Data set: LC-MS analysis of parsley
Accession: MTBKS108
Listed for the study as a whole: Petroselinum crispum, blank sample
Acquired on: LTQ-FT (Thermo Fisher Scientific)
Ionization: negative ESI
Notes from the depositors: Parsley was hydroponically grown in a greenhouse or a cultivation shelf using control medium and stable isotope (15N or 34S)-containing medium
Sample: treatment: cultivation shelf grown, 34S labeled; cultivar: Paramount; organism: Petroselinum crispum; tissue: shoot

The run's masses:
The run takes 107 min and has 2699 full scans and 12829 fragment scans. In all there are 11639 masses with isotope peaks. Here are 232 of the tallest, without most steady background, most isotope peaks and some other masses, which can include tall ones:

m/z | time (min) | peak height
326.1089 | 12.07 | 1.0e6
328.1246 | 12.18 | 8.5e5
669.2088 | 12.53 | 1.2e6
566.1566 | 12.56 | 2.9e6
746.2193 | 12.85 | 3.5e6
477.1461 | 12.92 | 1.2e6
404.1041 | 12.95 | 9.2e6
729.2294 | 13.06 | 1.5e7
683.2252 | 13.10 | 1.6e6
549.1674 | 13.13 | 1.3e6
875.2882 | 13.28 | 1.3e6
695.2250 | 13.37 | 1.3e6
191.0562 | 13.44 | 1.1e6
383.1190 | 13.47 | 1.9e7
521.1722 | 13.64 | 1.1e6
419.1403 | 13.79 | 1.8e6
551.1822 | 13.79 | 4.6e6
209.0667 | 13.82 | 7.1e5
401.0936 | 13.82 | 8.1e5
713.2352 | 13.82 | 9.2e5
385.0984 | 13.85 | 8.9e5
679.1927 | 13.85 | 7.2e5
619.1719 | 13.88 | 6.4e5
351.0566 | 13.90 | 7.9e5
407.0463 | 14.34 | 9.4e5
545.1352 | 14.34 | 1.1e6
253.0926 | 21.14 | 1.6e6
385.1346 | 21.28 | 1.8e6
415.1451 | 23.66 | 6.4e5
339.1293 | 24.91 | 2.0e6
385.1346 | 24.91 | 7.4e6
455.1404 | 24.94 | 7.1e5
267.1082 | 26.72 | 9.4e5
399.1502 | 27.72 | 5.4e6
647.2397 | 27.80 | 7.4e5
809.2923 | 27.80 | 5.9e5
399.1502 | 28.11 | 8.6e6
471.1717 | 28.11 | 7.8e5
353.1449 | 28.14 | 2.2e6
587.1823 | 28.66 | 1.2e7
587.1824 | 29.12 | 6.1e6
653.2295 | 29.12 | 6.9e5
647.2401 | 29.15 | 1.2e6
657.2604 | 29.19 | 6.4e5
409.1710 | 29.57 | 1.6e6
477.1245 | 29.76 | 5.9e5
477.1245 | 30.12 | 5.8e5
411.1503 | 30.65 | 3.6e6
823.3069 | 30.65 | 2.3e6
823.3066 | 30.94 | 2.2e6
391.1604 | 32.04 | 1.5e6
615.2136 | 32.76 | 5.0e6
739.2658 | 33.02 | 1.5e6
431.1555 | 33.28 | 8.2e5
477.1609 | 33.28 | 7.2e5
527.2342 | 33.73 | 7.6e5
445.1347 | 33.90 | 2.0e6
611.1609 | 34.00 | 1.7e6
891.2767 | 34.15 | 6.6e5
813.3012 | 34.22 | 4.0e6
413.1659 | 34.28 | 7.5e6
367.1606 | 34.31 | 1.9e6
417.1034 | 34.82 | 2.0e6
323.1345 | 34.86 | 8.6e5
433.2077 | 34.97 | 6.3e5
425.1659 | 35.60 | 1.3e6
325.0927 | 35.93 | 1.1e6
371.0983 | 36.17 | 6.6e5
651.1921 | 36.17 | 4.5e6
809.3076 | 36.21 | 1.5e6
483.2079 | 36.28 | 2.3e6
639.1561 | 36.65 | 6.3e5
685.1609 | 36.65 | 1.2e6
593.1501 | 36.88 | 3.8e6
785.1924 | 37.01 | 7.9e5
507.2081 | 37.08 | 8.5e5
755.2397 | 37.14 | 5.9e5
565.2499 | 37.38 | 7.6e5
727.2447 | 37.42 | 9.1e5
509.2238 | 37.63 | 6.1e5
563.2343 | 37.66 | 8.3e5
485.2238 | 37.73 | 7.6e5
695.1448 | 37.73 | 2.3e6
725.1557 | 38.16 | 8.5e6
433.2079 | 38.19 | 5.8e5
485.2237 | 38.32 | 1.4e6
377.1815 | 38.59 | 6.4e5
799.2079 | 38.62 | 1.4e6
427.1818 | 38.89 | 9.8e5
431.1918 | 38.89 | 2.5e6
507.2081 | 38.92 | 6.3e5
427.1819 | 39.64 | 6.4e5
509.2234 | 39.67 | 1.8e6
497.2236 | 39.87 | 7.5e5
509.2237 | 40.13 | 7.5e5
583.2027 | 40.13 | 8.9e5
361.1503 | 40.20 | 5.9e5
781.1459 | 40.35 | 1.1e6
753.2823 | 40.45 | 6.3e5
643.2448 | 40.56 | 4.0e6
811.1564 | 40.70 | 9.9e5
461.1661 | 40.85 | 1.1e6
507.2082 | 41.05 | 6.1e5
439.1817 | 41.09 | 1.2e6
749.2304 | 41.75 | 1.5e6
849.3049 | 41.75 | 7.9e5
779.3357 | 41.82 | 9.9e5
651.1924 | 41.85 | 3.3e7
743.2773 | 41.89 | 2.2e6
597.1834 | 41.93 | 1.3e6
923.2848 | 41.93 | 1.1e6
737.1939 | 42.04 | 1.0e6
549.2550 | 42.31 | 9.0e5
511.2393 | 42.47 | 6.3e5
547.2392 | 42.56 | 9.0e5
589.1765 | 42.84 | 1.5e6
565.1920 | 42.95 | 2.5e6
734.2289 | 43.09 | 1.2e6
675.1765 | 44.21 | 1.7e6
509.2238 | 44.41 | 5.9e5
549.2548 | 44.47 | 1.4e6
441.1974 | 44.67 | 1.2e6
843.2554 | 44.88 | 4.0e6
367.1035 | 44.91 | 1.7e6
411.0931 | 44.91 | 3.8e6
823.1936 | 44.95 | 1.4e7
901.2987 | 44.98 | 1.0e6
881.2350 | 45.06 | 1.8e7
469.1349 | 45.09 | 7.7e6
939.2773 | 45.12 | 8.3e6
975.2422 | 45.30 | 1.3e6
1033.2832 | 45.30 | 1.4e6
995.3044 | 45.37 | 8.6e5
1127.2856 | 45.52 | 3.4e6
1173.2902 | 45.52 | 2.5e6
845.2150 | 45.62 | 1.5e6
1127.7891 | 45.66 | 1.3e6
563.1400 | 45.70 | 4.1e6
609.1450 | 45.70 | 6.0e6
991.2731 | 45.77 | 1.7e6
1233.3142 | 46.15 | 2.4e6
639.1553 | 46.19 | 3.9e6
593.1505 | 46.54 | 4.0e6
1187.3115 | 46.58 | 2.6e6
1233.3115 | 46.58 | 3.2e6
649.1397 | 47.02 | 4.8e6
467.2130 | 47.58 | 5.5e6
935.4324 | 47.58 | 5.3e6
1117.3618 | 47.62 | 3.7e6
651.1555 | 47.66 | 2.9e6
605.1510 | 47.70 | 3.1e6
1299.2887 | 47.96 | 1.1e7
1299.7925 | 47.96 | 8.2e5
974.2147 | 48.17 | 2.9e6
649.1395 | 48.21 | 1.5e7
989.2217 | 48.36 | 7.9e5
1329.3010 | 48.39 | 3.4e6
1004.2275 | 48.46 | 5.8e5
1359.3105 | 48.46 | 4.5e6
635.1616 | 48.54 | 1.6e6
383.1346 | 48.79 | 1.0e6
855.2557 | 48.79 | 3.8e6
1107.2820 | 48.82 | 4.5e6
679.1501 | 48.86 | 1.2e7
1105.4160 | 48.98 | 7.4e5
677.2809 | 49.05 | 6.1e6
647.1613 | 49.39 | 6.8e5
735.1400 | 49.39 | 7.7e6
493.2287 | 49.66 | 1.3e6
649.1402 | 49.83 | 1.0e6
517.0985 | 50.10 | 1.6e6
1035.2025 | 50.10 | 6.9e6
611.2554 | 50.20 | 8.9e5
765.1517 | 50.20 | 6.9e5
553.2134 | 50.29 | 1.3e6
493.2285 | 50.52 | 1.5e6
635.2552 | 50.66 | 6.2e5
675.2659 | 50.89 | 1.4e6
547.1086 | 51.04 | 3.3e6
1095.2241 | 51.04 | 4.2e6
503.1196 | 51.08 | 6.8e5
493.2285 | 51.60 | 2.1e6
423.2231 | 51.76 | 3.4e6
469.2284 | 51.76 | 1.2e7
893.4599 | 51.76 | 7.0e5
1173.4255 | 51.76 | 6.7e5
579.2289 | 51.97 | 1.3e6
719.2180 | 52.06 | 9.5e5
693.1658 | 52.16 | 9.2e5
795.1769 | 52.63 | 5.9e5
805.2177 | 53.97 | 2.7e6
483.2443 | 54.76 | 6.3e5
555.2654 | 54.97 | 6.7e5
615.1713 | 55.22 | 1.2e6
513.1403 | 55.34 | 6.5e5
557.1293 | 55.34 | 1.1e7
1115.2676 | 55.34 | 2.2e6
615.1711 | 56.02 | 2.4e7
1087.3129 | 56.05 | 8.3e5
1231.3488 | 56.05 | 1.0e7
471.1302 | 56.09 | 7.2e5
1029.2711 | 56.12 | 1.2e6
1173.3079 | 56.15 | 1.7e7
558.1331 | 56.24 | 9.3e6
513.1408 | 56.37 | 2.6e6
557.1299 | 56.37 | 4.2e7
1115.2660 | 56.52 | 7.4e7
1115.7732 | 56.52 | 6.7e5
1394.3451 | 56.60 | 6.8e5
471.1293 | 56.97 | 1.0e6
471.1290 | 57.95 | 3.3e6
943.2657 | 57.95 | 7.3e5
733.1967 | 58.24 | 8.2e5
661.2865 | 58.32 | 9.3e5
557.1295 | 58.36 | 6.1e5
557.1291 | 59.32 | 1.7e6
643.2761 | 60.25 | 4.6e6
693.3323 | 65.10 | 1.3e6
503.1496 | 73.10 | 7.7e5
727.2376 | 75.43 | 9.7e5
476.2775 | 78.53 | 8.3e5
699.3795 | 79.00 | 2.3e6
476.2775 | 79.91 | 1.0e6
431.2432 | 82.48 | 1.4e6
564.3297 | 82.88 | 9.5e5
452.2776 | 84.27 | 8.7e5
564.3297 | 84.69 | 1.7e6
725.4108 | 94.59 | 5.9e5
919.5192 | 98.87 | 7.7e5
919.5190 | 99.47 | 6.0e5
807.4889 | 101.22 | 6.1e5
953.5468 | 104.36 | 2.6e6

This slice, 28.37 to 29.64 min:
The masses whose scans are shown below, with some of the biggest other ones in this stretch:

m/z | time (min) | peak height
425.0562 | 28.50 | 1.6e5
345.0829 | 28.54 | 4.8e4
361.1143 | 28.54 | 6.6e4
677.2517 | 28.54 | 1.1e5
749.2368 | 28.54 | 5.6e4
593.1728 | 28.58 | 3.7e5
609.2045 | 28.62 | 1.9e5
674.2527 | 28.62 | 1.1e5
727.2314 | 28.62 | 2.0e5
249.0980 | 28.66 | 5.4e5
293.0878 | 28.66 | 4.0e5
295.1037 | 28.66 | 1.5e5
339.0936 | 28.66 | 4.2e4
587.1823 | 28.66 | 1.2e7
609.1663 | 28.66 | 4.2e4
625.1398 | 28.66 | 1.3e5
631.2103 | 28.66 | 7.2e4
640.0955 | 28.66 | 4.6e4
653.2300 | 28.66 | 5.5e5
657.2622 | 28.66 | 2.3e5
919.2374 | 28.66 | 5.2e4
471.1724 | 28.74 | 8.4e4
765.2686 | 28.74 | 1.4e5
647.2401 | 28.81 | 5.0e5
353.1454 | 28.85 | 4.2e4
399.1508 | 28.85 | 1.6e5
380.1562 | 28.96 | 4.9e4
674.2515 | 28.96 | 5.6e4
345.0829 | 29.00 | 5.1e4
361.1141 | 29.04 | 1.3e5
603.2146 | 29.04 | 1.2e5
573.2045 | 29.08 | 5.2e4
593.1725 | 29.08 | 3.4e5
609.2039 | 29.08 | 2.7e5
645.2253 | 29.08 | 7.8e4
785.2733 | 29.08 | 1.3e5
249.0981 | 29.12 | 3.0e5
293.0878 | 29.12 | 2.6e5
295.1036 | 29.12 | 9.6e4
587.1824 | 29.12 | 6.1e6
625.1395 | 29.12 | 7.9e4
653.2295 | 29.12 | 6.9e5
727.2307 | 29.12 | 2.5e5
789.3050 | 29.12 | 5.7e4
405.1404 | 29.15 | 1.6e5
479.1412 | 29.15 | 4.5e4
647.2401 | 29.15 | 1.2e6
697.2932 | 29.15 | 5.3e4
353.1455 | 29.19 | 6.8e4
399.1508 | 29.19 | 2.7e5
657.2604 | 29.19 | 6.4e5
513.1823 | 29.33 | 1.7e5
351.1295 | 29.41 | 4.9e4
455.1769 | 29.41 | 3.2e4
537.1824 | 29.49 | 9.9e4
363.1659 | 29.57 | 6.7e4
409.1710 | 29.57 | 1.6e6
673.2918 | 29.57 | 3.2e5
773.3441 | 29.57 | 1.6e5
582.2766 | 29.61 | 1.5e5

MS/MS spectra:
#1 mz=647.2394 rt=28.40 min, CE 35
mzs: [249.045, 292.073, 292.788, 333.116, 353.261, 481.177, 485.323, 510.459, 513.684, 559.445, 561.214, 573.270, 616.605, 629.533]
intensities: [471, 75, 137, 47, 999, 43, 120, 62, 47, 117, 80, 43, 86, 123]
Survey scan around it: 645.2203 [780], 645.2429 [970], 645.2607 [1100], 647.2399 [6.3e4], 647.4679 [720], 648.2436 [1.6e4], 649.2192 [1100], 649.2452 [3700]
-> Ranked ion formulas (unconfirmed): C30H39N4O10S- 0.14. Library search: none.

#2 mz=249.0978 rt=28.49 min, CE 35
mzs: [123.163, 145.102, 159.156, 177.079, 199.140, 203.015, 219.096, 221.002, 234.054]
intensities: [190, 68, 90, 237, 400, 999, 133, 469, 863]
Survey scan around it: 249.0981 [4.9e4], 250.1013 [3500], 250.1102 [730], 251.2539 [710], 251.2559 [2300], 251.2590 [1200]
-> Best ion formula, uncertain: C10H17O7-. This ion alone may not settle the call. Much of the strong signal is not assigned to this ion.

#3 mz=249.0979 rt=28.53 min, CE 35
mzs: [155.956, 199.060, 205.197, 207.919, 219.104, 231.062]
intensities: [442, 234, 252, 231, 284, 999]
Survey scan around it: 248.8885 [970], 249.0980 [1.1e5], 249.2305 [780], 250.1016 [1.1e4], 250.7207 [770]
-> Best ion formula, uncertain: C10H17O7-. Much of the strong signal is not assigned to this ion.

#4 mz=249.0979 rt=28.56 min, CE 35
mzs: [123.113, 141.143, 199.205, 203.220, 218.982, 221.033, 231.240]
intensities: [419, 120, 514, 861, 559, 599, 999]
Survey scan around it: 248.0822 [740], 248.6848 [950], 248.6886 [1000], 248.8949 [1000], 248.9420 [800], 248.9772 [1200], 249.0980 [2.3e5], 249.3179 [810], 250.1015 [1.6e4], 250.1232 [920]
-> Best ion formula, uncertain: C10H17O7-. This ion alone may not settle the call. Much of the strong signal is not assigned to this ion.

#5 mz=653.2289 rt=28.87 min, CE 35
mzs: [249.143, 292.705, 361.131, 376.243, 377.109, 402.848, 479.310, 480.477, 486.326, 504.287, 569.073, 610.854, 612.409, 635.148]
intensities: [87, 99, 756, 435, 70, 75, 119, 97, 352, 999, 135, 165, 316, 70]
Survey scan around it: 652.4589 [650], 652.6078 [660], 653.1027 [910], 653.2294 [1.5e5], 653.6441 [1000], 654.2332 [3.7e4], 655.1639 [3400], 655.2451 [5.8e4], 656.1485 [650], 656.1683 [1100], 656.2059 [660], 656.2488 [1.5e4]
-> Ranked ion formulas (unconfirmed): C22H46N4O12PS2- 0.15. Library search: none.

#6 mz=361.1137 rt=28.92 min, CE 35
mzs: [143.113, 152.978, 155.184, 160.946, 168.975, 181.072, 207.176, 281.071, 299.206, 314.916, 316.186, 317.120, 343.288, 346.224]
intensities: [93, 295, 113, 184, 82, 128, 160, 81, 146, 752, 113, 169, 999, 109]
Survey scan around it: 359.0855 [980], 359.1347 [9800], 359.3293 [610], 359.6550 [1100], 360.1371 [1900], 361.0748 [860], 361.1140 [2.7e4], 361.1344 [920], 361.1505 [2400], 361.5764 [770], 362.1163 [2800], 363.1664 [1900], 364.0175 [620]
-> Best ion formula, uncertain: C15H21O10-. A better scan would help confirm this. Much of the strong signal is not assigned to this ion.

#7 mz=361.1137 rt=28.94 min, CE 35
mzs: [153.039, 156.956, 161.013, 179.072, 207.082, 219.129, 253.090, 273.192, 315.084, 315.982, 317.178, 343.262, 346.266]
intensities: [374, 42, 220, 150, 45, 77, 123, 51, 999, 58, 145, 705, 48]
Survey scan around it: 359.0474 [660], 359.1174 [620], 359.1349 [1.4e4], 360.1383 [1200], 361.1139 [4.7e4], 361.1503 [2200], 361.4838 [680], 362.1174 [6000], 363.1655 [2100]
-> Best ion formula, uncertain: C15H21O10-. A better scan would help confirm this. Much of the strong signal is not assigned to this ion.

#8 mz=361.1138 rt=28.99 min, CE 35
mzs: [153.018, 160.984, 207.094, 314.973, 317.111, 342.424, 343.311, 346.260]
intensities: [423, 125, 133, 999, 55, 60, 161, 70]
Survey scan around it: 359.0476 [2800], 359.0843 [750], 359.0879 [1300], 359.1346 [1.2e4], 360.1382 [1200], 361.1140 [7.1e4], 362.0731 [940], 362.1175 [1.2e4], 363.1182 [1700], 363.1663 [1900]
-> Best ion formula, uncertain: C15H21O10-. A better scan would help confirm this. Much of the strong signal is not assigned to this ion.

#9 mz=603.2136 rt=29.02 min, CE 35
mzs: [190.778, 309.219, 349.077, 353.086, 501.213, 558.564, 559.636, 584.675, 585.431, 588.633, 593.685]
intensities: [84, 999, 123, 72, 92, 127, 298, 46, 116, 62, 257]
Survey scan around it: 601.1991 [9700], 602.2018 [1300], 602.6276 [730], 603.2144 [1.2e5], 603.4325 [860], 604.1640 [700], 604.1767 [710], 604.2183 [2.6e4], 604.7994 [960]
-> Ranked ion formulas (unconfirmed): C36H31N2O7- 0.12. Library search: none.

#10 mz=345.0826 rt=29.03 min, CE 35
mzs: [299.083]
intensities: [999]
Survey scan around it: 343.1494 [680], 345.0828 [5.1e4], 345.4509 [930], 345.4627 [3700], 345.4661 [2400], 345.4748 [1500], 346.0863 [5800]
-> Best ion formula, uncertain: C14H17O10-. Much of the strong signal is not assigned to this ion.

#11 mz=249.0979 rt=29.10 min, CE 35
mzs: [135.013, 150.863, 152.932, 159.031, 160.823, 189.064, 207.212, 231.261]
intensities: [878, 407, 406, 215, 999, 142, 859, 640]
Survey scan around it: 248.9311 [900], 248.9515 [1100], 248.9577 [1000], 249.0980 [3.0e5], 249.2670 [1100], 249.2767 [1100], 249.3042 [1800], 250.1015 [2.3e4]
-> Best ion formula, uncertain: C10H17O7-. This ion alone may not settle the call. Much of the strong signal is not assigned to this ion.

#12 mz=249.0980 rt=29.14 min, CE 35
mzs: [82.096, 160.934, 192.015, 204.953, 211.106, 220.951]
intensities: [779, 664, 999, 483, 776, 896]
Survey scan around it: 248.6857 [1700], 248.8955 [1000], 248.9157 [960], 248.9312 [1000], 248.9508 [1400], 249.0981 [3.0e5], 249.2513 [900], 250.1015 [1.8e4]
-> Best ion formula, uncertain: C10H17O7-. A better scan would help confirm this. Much of the strong signal is not assigned to this ion.

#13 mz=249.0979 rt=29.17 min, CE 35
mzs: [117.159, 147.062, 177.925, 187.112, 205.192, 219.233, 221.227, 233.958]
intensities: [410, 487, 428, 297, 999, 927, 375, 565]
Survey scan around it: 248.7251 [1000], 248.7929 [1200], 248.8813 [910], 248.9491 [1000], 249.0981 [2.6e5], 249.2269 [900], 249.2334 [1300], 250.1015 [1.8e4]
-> Best ion formula, uncertain: C10H17O7-. A better scan would help confirm this. Much of the strong signal is not assigned to this ion.

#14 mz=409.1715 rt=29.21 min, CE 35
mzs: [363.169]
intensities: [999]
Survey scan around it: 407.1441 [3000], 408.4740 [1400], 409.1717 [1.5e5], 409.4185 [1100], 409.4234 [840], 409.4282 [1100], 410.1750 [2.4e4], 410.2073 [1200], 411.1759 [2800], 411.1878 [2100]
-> Best ion formula, uncertain: C17H29O11-. A better scan would help confirm this.

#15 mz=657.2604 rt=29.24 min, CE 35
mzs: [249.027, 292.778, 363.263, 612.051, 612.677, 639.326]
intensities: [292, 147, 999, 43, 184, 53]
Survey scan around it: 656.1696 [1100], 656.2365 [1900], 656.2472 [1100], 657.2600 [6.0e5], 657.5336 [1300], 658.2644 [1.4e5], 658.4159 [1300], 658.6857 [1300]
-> Ranked ion formulas (unconfirmed): C38H39F2N2O4S- 0.31. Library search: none.

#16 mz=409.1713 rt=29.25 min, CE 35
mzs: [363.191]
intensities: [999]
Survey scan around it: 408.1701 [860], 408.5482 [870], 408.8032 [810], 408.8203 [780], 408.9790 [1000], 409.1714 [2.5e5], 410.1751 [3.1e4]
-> Best ion formula, uncertain: C17H29O11-. A better scan would help confirm this. Much of the strong signal is not assigned to this ion.

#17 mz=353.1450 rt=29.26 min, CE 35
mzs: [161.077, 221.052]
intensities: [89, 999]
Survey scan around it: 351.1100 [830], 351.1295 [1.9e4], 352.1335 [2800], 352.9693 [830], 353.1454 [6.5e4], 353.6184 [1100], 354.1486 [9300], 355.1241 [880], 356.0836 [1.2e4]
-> Composition C14H25O10-; not identified further. A better scan would help confirm this.

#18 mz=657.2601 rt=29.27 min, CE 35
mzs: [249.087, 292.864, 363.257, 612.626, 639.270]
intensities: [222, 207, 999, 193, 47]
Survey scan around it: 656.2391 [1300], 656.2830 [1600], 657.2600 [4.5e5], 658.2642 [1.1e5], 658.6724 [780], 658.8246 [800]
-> Ranked ion formulas (unconfirmed): C40H37N2O7- 0.16. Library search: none.

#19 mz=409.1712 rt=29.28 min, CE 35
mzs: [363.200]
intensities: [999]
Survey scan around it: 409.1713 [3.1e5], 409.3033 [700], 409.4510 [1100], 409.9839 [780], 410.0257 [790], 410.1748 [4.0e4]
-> Best ion formula, uncertain: C17H29O11-. A better scan would help confirm this. Much of the strong signal is not assigned to this ion.

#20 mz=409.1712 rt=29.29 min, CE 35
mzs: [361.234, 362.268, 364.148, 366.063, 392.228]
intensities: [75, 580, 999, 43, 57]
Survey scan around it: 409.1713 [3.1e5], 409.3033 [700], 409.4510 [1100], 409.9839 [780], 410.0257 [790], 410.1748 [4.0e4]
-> Best ion formula, uncertain: C17H29O11-. A better scan would help confirm this. Much of the strong signal is not assigned to this ion.

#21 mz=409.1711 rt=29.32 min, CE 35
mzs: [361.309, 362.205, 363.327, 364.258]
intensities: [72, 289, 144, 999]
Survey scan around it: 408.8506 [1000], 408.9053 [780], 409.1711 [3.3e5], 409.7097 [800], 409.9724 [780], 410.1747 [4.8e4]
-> Best ion formula, uncertain: C17H29O11-. A better scan would help confirm this. Much of the strong signal is not assigned to this ion.

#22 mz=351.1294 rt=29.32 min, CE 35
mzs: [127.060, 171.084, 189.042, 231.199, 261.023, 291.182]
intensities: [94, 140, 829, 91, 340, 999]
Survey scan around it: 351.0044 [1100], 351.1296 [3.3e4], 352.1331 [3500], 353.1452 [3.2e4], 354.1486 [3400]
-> Best ion formula, uncertain: C14H23O10-. A better scan would help confirm this. Much of the strong signal is not assigned to this ion.

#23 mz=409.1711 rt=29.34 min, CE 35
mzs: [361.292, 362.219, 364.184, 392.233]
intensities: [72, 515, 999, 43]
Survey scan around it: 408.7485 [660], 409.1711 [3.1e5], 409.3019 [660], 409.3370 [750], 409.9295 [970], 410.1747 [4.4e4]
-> Best ion formula, uncertain: C17H29O11-. A better scan would help confirm this. Much of the strong signal is not assigned to this ion.

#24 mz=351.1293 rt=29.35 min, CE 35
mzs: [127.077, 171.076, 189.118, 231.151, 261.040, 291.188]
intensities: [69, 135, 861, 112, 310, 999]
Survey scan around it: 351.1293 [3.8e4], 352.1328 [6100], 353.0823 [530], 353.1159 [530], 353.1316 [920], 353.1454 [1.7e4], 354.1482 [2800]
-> Best ion formula, uncertain: C14H23O10-. A better scan would help confirm this. Much of the strong signal is not assigned to this ion.

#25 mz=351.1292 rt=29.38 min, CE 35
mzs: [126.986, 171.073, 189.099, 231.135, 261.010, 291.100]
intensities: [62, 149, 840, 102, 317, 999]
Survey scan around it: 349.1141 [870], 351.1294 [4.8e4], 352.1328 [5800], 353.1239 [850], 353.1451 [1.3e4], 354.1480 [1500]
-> Best ion formula, uncertain: C14H23O10-. A better scan would help confirm this. Much of the strong signal is not assigned to this ion.

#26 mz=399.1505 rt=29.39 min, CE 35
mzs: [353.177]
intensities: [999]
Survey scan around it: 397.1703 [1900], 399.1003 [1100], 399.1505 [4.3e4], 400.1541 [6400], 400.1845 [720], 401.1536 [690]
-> Composition C15H27O12-; not identified further. A better scan would help confirm this. Much of the strong signal is not assigned to this ion.

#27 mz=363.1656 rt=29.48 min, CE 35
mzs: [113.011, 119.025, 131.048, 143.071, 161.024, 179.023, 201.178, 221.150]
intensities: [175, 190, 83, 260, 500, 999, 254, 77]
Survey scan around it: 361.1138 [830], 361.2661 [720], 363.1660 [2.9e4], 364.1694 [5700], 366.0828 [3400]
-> Composition C16H27O9-; not identified further. A better scan would help confirm this. Much of the strong signal is not assigned to this ion.

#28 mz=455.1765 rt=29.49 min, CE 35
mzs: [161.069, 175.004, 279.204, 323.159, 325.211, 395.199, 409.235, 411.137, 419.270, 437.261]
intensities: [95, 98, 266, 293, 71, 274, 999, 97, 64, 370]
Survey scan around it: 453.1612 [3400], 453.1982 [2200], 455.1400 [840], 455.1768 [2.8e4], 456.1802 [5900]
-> Best ion formula, uncertain: C18H31O13-. A better scan would help confirm this. Much of the strong signal is not assigned to this ion.

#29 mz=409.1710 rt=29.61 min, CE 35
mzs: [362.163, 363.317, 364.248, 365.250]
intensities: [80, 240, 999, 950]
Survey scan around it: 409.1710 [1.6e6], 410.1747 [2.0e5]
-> Best ion formula, uncertain: C17H29O11-. A better scan would help confirm this. Much of the strong signal is not assigned to this ion.

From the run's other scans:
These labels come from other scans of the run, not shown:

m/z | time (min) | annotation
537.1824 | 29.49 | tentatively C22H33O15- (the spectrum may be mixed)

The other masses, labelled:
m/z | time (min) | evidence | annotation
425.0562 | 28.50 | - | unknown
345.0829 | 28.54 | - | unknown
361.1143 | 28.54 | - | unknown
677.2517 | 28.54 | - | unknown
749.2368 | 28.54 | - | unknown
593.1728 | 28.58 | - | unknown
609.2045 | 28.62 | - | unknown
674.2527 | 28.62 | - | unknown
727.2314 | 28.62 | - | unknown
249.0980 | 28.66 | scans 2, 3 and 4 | tentatively C10H17O7- (the spectrum may be mixed)
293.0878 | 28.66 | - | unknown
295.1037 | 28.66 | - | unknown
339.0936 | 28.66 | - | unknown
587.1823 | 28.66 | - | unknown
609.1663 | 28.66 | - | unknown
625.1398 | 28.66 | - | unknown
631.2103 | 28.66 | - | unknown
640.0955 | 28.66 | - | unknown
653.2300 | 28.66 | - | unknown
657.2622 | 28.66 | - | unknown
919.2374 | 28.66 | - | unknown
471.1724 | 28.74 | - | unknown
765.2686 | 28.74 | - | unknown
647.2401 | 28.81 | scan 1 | unknown
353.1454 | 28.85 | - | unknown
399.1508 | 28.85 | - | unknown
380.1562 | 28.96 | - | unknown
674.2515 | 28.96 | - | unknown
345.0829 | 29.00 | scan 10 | tentatively C14H17O10- (the spectrum may be mixed)
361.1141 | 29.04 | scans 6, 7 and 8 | tentatively C15H21O10- (the spectrum may be mixed)
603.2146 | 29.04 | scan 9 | unknown
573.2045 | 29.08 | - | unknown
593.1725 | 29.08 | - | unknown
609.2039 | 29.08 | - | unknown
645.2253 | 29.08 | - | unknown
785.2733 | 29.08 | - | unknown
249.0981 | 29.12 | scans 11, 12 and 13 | tentatively C10H17O7- (the spectrum may be mixed)
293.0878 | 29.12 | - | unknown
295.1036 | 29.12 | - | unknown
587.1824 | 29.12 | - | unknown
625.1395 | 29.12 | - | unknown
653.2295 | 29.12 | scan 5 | unknown
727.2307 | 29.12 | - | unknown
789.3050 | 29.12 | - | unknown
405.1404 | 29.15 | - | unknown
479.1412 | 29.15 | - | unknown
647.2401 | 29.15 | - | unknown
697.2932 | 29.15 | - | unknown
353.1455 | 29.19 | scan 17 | probably C14H25O10-
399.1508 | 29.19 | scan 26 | probably C15H27O12- (the spectrum may be mixed)
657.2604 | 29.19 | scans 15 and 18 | unknown
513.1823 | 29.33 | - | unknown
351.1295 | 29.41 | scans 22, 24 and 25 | tentatively C14H23O10- (the spectrum may be mixed)
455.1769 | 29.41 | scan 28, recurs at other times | tentatively C18H31O13- (the spectrum may be mixed) (perhaps background, or a peak's tail)
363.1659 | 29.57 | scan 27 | probably C16H27O9- (the spectrum may be mixed)
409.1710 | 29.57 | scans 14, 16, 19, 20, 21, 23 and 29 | tentatively C17H29O11-
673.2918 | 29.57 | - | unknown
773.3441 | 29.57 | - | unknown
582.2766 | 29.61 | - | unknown